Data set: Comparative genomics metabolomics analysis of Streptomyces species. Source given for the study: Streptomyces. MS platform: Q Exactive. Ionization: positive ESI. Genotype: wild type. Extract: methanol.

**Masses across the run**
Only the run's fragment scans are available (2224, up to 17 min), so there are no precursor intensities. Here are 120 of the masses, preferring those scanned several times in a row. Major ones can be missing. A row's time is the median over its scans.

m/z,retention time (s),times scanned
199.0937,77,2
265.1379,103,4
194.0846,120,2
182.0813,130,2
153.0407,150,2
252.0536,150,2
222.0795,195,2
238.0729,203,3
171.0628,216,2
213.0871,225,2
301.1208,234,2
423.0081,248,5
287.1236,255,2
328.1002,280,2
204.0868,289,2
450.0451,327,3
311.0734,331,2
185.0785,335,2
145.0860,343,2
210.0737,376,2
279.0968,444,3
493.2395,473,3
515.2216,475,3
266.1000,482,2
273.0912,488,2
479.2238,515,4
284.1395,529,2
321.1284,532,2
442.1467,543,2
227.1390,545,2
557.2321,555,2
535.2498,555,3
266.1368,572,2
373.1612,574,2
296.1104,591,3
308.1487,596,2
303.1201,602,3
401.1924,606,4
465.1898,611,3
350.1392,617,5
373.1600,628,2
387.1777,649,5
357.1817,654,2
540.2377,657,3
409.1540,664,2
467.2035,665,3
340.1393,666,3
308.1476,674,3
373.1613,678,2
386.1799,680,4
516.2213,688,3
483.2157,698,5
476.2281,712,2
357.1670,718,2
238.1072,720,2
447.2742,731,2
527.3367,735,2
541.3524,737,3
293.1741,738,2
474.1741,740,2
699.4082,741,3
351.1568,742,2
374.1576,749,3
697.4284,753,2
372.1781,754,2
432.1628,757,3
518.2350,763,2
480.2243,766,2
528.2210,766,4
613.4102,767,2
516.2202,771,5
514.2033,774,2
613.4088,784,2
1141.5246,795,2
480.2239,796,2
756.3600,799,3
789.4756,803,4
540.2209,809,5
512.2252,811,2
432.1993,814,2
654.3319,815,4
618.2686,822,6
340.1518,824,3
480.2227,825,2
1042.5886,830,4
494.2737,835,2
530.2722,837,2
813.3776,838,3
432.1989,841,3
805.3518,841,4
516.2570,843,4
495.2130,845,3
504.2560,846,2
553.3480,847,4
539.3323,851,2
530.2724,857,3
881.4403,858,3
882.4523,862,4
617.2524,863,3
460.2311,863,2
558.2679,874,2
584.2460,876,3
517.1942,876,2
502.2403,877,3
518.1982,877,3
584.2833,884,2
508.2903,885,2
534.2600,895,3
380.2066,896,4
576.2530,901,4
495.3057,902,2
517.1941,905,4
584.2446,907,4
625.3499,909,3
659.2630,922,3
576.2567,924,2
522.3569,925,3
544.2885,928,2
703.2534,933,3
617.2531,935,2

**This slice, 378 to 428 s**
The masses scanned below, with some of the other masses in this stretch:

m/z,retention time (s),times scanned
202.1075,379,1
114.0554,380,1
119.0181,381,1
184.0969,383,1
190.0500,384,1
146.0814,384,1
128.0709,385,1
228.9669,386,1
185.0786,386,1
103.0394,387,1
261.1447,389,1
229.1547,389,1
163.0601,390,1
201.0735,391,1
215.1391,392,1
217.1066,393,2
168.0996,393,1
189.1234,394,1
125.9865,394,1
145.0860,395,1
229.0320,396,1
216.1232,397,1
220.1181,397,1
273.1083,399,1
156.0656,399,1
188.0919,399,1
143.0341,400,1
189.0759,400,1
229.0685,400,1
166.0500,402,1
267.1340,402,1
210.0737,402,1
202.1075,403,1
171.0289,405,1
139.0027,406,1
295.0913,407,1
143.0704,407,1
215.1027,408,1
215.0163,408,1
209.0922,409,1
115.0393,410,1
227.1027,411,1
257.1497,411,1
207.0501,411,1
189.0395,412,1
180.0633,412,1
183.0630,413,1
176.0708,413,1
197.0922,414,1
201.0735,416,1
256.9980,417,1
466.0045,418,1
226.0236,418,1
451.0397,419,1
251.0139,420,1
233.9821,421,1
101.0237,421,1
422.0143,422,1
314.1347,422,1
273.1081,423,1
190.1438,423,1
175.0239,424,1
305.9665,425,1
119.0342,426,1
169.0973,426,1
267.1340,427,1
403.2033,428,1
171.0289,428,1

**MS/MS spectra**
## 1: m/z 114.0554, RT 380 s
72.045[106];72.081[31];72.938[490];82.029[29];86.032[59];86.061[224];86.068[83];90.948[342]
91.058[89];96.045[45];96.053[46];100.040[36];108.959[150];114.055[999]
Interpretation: Composition C5H8NO2+; not identified further. May be an in-source fragment.

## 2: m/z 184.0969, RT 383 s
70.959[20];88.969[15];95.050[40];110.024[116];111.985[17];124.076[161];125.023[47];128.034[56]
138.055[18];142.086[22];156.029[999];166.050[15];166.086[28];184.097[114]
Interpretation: Ion formula probably C9H14NO3+.

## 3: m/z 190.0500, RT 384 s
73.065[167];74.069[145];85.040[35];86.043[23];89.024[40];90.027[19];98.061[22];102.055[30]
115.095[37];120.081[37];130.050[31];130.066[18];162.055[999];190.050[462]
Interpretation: C10H8NO3+; most likely C10H7NO3 as [M+H]+. No structure assigned. (p = 0.92).
Possible structures for C10H7NO3 [M+H]+ (probability):
  Kynurenic acid, O=C(O)c1cc(=O)c2ccccc2[nH]1: 0.30
  8-hydroxy-2-quinolinecarboxylic acid, O=C(O)c1ccc2cccc(O)c2n1: 0.05
  not listed: 0.65
Peak assignments:
  162.055 = C9H8NO2+
  190.050 = C10H8NO3+ precursor

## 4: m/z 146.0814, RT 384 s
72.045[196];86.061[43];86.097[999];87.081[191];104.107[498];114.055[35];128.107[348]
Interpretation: C6H12NO3+; most likely C6H11NO3 as [M+H]+. No structure assigned. (p = 0.98).
Possible structures for C6H11NO3 [M+H]+ (probability):
  2-acetamidobutanoic acid, CCC(NC(C)=O)C(=O)O: 0.13
  ethyl 2-acetamidoacetate, CCOC(=O)CNC(C)=O: 0.05
  not listed: 0.82
Peak assignments:
  72.045 = C3H6NO+
  86.061 = C4H8NO+
  87.081 = C5H11O+

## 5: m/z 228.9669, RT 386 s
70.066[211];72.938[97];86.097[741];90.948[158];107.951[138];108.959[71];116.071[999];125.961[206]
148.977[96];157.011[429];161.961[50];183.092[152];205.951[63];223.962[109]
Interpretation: Reads as inorganic or metal-containing ion. (p = 0.80)

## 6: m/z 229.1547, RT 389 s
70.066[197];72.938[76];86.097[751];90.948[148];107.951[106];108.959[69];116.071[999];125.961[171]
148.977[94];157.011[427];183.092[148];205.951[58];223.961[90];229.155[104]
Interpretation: Tentatively H-Ile-Pro-OH, CCC(C)C(N)C(=O)N1CCCC1C(=O)O or a related isomer (C11H20N2O3, [M+H]+). (p = 0.58). Likely class: Carboxylic acids and derivatives.
Possible structures for C11H20N2O3 [M+H]+ (probability):
  H-Ile-Pro-OH, CCC(C)C(N)C(=O)N1CCCC1C(=O)O: 0.21
  Leucylproline, CC(C)CC(N)C(=O)N1CCCC1C(=O)O: 0.09
  not listed: 0.70
Peak assignments:
  70.066 = C4H8N+
  86.097 = C5H12N+
  116.071 = C5H10NO2+
  229.155 = C11H21N2O3+ precursor

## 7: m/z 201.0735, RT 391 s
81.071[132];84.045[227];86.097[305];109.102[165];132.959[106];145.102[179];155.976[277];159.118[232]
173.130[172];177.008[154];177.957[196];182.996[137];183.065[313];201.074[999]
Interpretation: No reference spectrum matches. No confident formula.

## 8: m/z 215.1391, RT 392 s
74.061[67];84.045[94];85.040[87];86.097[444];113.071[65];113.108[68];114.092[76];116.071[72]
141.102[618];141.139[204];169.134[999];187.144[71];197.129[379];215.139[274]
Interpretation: C10H19N2O3+; most likely C10H18N2O3 as [M+H]+. No structure assigned. (p = 0.97).
Possible structures for C10H18N2O3 [M+H]+ (probability):
  CC(C)CC1NC(=O)C(C(C)O)NC1=O: 0.23
  3-butan-2-yl-6-(1-hydroxyethyl)piperazine-2,5-dione, CCC(C)C1NC(=O)C(C(C)O)NC1=O (in silico): 0.10
  CC(C)CC1NC(C(C)C(=O)O)NC1=O: 0.03
  not listed: 0.64
Peak assignments:
  74.061 = C3H8NO+
  84.045 = C4H6NO+
  85.040 = C3H5N2O+
  86.097 = C5H12N+
  113.071 = C5H9N2O+
  113.108 = C6H13N2+
  114.092 = C6H12NO+
  116.071 = C5H10NO2+
  141.102 = C7H13N2O+
  141.139 = C8H17N2+
  169.134 = C9H17N2O+
  187.144 = C9H19N2O2+
  197.129 = C10H17N2O2+
  215.139 = C10H19N2O3+ precursor

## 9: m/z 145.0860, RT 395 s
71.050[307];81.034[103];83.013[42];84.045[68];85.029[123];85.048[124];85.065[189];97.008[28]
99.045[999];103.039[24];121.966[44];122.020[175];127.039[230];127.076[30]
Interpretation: C7H13O3+; most likely C7H12O3 as [M+H]+. No structure assigned. (p = 0.98).
Possible structures for C7H12O3 [M+H]+ (probability):
  Ethyl levulinate, CCOC(=O)CCC(C)=O: 0.26
  not listed: 0.74
Peak assignments:
  71.050 = C4H7O+
  81.034 = C5H5O+
  83.013 = C4H3O2+
  85.029 = C4H5O2+
  85.065 = C5H9O+
  99.045 = C5H7O2+

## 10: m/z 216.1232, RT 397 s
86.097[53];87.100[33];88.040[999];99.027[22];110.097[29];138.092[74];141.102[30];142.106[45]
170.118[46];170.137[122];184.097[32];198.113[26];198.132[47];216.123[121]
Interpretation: C10H18NO4+; most likely C10H17NO4 as [M+H]+. No structure assigned. (p = 0.95).
Peak assignments:
  86.097 = C5H12N+
  88.040 = C3H6NO2+
  138.092 = C8H12NO+
  170.118 = C9H16NO2+
  216.123 = C10H18NO4+ precursor

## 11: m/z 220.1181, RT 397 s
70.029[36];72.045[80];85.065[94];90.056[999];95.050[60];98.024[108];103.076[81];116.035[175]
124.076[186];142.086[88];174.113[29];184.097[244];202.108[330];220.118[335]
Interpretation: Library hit: pantothenic acid; C9H17NO5; [M+H]+; CC(C)(CO)C(O)C(=O)NCCC(=O)O.
Peak assignments:
  70.029 = C3H4NO+
  72.045 = C3H6NO+
  85.065 = C5H9O+
  90.056 = C3H8NO2+
  95.050 = C6H7O+
  98.024 = C4H4NO2+
  103.076 = C5H11O2+ (*C(O)C(C)(C)CO)
  116.035 = C4H6NO3+ (*C(=O)NCCC(=O)O)
  124.076 = C7H10NO+
  142.086 = C7H12NO2+
  174.113 = C8H16NO3+
  184.097 = C9H14NO3+
  202.108 = C9H16NO4+
  220.118 = C9H18NO5+ precursor

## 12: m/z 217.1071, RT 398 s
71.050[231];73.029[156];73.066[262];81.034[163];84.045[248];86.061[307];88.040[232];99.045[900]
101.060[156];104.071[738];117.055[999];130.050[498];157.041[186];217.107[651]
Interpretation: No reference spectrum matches. No confident formula. Mass differences fit C6H10O4 to 71.050. Low-mass fragments fit 117.055 C5H9O3+, 101.060 C5H9O2+, 99.045 C5H7O2+, 86.061 C4H8NO+, 84.045 C4H6NO+, 81.034 C5H5O+, 73.066 C4H9O+, 73.029 C3H5O2+.

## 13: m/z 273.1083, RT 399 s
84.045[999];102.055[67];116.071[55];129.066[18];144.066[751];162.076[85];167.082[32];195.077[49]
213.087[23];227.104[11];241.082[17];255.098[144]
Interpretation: Composition C11H17N2O6+; not identified further. (p = 1.00).
Peak assignments:
  84.045 = C4H6NO+
  102.055 = C4H8NO2+
  116.071 = C5H10NO2+
  144.066 = C6H10NO3+
  162.076 = C6H12NO4+
  195.077 = C9H11N2O3+
  255.098 = C11H15N2O5+

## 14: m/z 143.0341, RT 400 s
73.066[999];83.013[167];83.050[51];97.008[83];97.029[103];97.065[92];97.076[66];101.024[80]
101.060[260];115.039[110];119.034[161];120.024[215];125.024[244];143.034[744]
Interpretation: Composition C6H7O4+; not identified further. This scan alone may not settle the call.

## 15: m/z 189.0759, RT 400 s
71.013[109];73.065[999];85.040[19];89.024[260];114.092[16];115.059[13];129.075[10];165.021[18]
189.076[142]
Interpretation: Composition C8H13O5+; not identified further. (p = 0.99).
Peak assignments:
  71.013 = C3H3O2+
  73.065 = C4H9O+
  89.024 = C3H5O3+
  189.076 = C8H13O5+ precursor

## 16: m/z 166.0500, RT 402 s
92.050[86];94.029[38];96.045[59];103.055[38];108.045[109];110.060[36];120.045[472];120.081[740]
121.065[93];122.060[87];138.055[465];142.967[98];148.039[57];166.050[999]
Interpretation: C8H8NO3+; most likely C8H7NO3 as [M+H]+. No structure assigned. (p = 0.89).
Possible structures for C8H7NO3 [M+H]+ (probability):
  Formylanthranilic acid, O=CNc1ccccc1C(=O)O: 0.45
  Isatinic acid, Nc1ccccc1C(=O)C(=O)O: 0.11
  2-Hydroxy-4H-benzo[1,4]oxazin-3-one, O=C1Nc2ccccc2OC1O: 0.09
  not listed: 0.35
Peak assignments:
  92.050 = C6H6N+
  94.029 = C5H4NO+
  96.045 = C5H6NO+
  108.045 = C6H6NO+
  110.060 = C6H8NO+
  120.045 = C7H6NO+
  122.060 = C7H8NO+
  138.055 = C7H8NO2+
  148.039 = C8H6NO2+
  166.050 = C8H8NO3+ precursor

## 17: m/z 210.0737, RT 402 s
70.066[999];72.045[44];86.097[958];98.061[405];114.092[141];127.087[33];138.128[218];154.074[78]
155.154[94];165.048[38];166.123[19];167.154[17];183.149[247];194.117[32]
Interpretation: C8H13NNaO4+; most likely C8H13NO4 as [M+Na]+. No structure assigned. This ion alone may not settle the call. (p = 0.90).
Peak assignments:
  70.066 = C4H8N+
  72.045 = C3H6NO+
  86.097 = C5H12N+
  98.061 = C5H8NO+
  114.092 = C6H12NO+

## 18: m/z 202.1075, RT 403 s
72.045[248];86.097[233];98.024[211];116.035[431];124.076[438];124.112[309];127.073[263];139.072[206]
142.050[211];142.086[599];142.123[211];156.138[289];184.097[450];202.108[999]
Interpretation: Composition C9H16NO4+; not identified further. (p = 1.00).
Peak assignments:
  72.045 = C3H6NO+
  86.097 = C5H12N+
  98.024 = C4H4NO2+
  116.035 = C4H6NO3+
  124.076 = C7H10NO+
  124.112 = C8H14N+
  142.050 = C6H8NO3+
  142.086 = C7H12NO2+
  184.097 = C9H14NO3+
  202.108 = C9H16NO4+ precursor

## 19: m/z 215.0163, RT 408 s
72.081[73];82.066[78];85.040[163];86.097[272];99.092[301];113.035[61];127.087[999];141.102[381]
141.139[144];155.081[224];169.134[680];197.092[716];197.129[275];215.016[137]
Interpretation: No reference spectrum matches. No confident formula.

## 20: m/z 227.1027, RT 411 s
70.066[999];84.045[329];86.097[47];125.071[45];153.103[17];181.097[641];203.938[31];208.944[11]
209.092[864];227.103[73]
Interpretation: C10H15N2O4+; most likely C10H14N2O4 as [M+H]+. No structure assigned. (p = 0.97).
Possible structures for C10H14N2O4 [M+H]+ (probability):
  Cyclo(Pro-Glu), O=C(O)CCC1NC(=O)C2CCCN2C1=O: 0.58
  CC(C(=O)O)N1CC(=O)N2CCCC2C1=O: 0.04
  not listed: 0.38
Peak assignments:
  70.066 = C4H8N+
  84.045 = C4H6NO+
  86.097 = C5H12N+
  125.071 = C6H9N2O+
  181.097 = C9H13N2O2+
  209.092 = C10H13N2O3+
  227.103 = C10H15N2O4+ precursor

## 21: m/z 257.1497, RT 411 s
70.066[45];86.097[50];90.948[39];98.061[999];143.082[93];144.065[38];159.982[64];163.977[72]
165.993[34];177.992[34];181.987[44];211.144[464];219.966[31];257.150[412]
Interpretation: C12H21N2O4+; most likely C12H20N2O4 as [M+H]+. No structure assigned. (p = 0.87).
Possible structures for C12H20N2O4 [M+H]+ (probability):
  CCC(C)C(NC(=O)C1CCC(=O)N1C)C(=O)O: 0.33
  not listed: 0.67
Peak assignments:
  70.066 = C4H8N+
  86.097 = C5H12N+
  98.061 = C5H8NO+
  143.082 = C6H11N2O2+
  211.144 = C11H19N2O2+
  257.150 = C12H21N2O4+ precursor

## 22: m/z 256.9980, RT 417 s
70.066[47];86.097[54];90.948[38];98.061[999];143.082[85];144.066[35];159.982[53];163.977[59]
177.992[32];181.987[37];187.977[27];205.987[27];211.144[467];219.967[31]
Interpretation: Reads as inorganic or metal-containing ion. This scan alone may not settle the call. (p = 0.78)

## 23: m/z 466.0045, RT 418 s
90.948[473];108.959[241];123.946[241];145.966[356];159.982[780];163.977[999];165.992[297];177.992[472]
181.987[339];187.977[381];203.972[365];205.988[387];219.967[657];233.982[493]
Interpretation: Reads as inorganic or metal-containing ion. (p = 0.80)

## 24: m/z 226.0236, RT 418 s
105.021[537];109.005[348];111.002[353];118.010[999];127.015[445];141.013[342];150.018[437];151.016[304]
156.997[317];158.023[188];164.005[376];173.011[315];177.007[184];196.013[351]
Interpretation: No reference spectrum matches. No confident formula. Mass differences fit CH2O to 196.013.

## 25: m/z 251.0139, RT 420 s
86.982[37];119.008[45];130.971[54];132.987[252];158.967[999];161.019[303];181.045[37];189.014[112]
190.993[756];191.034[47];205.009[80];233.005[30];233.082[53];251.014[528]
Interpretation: Probably not a sample metabolite as such: calcium adduct ion, CaC6H13NO5S+. (p = 0.61)

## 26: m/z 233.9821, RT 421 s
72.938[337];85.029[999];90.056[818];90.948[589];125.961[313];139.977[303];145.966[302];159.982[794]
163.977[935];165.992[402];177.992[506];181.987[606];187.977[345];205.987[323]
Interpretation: Reads as inorganic or metal-containing ion. (p = 0.80)

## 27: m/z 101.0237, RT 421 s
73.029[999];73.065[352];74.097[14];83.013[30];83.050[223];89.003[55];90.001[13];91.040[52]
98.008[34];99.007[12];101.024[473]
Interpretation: Ion formula probably C4H5O3+. This ion alone may not settle the call. (p = 0.75).
Peak assignments:
  73.029 = C3H5O2+
  101.024 = C4H5O3+ precursor

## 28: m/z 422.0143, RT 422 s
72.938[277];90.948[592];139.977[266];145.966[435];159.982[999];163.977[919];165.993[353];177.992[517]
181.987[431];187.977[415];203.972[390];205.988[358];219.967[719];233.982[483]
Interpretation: Reads as inorganic or metal-containing ion. (p = 0.65)

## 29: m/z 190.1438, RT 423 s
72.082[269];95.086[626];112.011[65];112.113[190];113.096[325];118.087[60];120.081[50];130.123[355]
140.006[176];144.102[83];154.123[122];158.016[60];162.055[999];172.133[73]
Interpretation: C9H20NO3+; most likely C9H19NO3 as [M+H]+. No structure assigned. (p = 0.92).
Possible structures for C9H19NO3 [M+H]+ (probability):
  CCCCCC(O)C(N)CC(=O)O (in silico): 0.12
  CCCCC(O)CC(N)CC(=O)O (in silico): 0.05
  not listed: 0.83
Peak assignments:
  72.082 = C4H10N+
  95.086 = C7H11+
  112.113 = C7H14N+
  113.096 = C7H13O+
  118.087 = C5H12NO2+
  120.081 = C8H10N+
  130.123 = C7H16NO+
  144.102 = C7H14NO2+
  154.123 = C9H16NO+
  172.133 = C9H18NO2+

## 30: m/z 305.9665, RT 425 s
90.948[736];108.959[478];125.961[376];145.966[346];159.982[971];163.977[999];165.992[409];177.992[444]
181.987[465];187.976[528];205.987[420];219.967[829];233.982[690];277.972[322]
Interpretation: Reads as inorganic or metal-containing ion. (p = 0.65)

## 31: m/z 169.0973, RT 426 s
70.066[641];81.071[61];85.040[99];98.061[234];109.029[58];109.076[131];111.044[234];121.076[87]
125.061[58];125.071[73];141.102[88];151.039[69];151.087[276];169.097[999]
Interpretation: Composition C8H13N2O2+; not identified further. May be an in-source fragment. (p = 0.99).
Peak assignments:
  70.066 = C4H8N+
  81.071 = C6H9+
  85.040 = C3H5N2O+
  98.061 = C5H8NO+
  109.029 = C6H5O2+
  109.076 = C6H9N2+
  111.044 = C6H7O2+
  121.076 = C7H9N2+
  125.061 = C7H9O2+
  125.071 = C6H9N2O+
  141.102 = C7H13N2O+
  151.087 = C8H11N2O+
  169.097 = C8H13N2O2+ precursor

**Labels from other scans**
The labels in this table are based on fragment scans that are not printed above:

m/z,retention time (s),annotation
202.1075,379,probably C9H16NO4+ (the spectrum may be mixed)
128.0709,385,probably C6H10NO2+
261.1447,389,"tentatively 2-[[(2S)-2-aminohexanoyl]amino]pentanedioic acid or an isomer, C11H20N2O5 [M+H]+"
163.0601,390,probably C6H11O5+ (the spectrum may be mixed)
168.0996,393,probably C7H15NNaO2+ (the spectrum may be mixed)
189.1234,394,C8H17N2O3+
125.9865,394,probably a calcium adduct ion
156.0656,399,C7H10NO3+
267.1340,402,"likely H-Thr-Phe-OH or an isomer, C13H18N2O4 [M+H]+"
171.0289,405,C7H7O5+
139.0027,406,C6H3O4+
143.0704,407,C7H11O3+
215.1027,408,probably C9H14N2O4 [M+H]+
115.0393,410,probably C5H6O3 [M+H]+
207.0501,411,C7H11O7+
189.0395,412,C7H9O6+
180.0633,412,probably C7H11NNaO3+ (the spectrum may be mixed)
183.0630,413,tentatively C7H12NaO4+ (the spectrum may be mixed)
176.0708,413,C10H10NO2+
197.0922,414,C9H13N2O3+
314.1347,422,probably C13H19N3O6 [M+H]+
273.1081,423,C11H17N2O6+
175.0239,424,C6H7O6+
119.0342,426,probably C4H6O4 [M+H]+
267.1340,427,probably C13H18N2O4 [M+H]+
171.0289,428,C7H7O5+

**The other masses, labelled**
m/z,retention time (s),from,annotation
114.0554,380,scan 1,probably C5H8NO2+
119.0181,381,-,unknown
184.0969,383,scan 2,tentatively C9H14NO3+
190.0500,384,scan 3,probably C10H7NO3 [M+H]+
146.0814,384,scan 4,probably C6H11NO3 [M+H]+
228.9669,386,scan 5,probably an inorganic or metal-containing ion
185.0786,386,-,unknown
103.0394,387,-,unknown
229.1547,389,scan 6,"tentatively H-Ile-Pro-OH or an isomer, C11H20N2O3 [M+H]+"
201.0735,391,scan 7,unknown
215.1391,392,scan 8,probably C10H18N2O3 [M+H]+
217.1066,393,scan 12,unknown
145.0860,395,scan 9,probably C7H12O3 [M+H]+
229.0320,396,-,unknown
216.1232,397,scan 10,probably C10H17NO4 [M+H]+
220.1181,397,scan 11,"putatively pantothenic acid, C9H17NO5 [M+H]+"
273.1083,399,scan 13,C11H17N2O6+
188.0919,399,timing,probably [M+H]+ of the molecule that gives 210.0737 (C8H13NO4)
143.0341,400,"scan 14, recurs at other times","probably C6H7O4+ (perhaps background, or a peak's tail)"
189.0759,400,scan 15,C8H13O5+
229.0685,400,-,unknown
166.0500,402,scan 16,probably C8H7NO3 [M+H]+
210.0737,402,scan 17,probably C8H13NO4 [M+Na]+
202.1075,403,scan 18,C9H16NO4+
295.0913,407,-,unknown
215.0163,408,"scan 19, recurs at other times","unknown (perhaps background, or a peak's tail)"
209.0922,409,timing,probably [M+H-H2O]+ of the molecule that gives 227.1027 (C10H14N2O4)
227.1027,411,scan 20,probably C10H14N2O4 [M+H]+
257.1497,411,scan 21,probably C12H20N2O4 [M+H]+
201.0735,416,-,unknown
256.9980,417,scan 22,probably an inorganic or metal-containing ion
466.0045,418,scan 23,probably an inorganic or metal-containing ion
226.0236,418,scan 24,unknown
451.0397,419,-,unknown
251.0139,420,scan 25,probably a calcium adduct ion
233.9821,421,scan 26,probably an inorganic or metal-containing ion
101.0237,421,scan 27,tentatively C4H5O3+
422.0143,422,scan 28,probably an inorganic or metal-containing ion
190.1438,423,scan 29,probably C9H19NO3 [M+H]+
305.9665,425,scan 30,probably an inorganic or metal-containing ion
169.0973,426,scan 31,C8H13N2O2+
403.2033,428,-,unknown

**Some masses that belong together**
- At 402 s, 2 masses probably come from one molecule, C8H13NO4: 210.0737 [M+Na]+ and 188.0919 [M+H]+.
- At 411 s, 2 masses probably come from one molecule, C10H14N2O4: 227.1027 [M+H]+ and 209.0922 [M+H-H2O]+.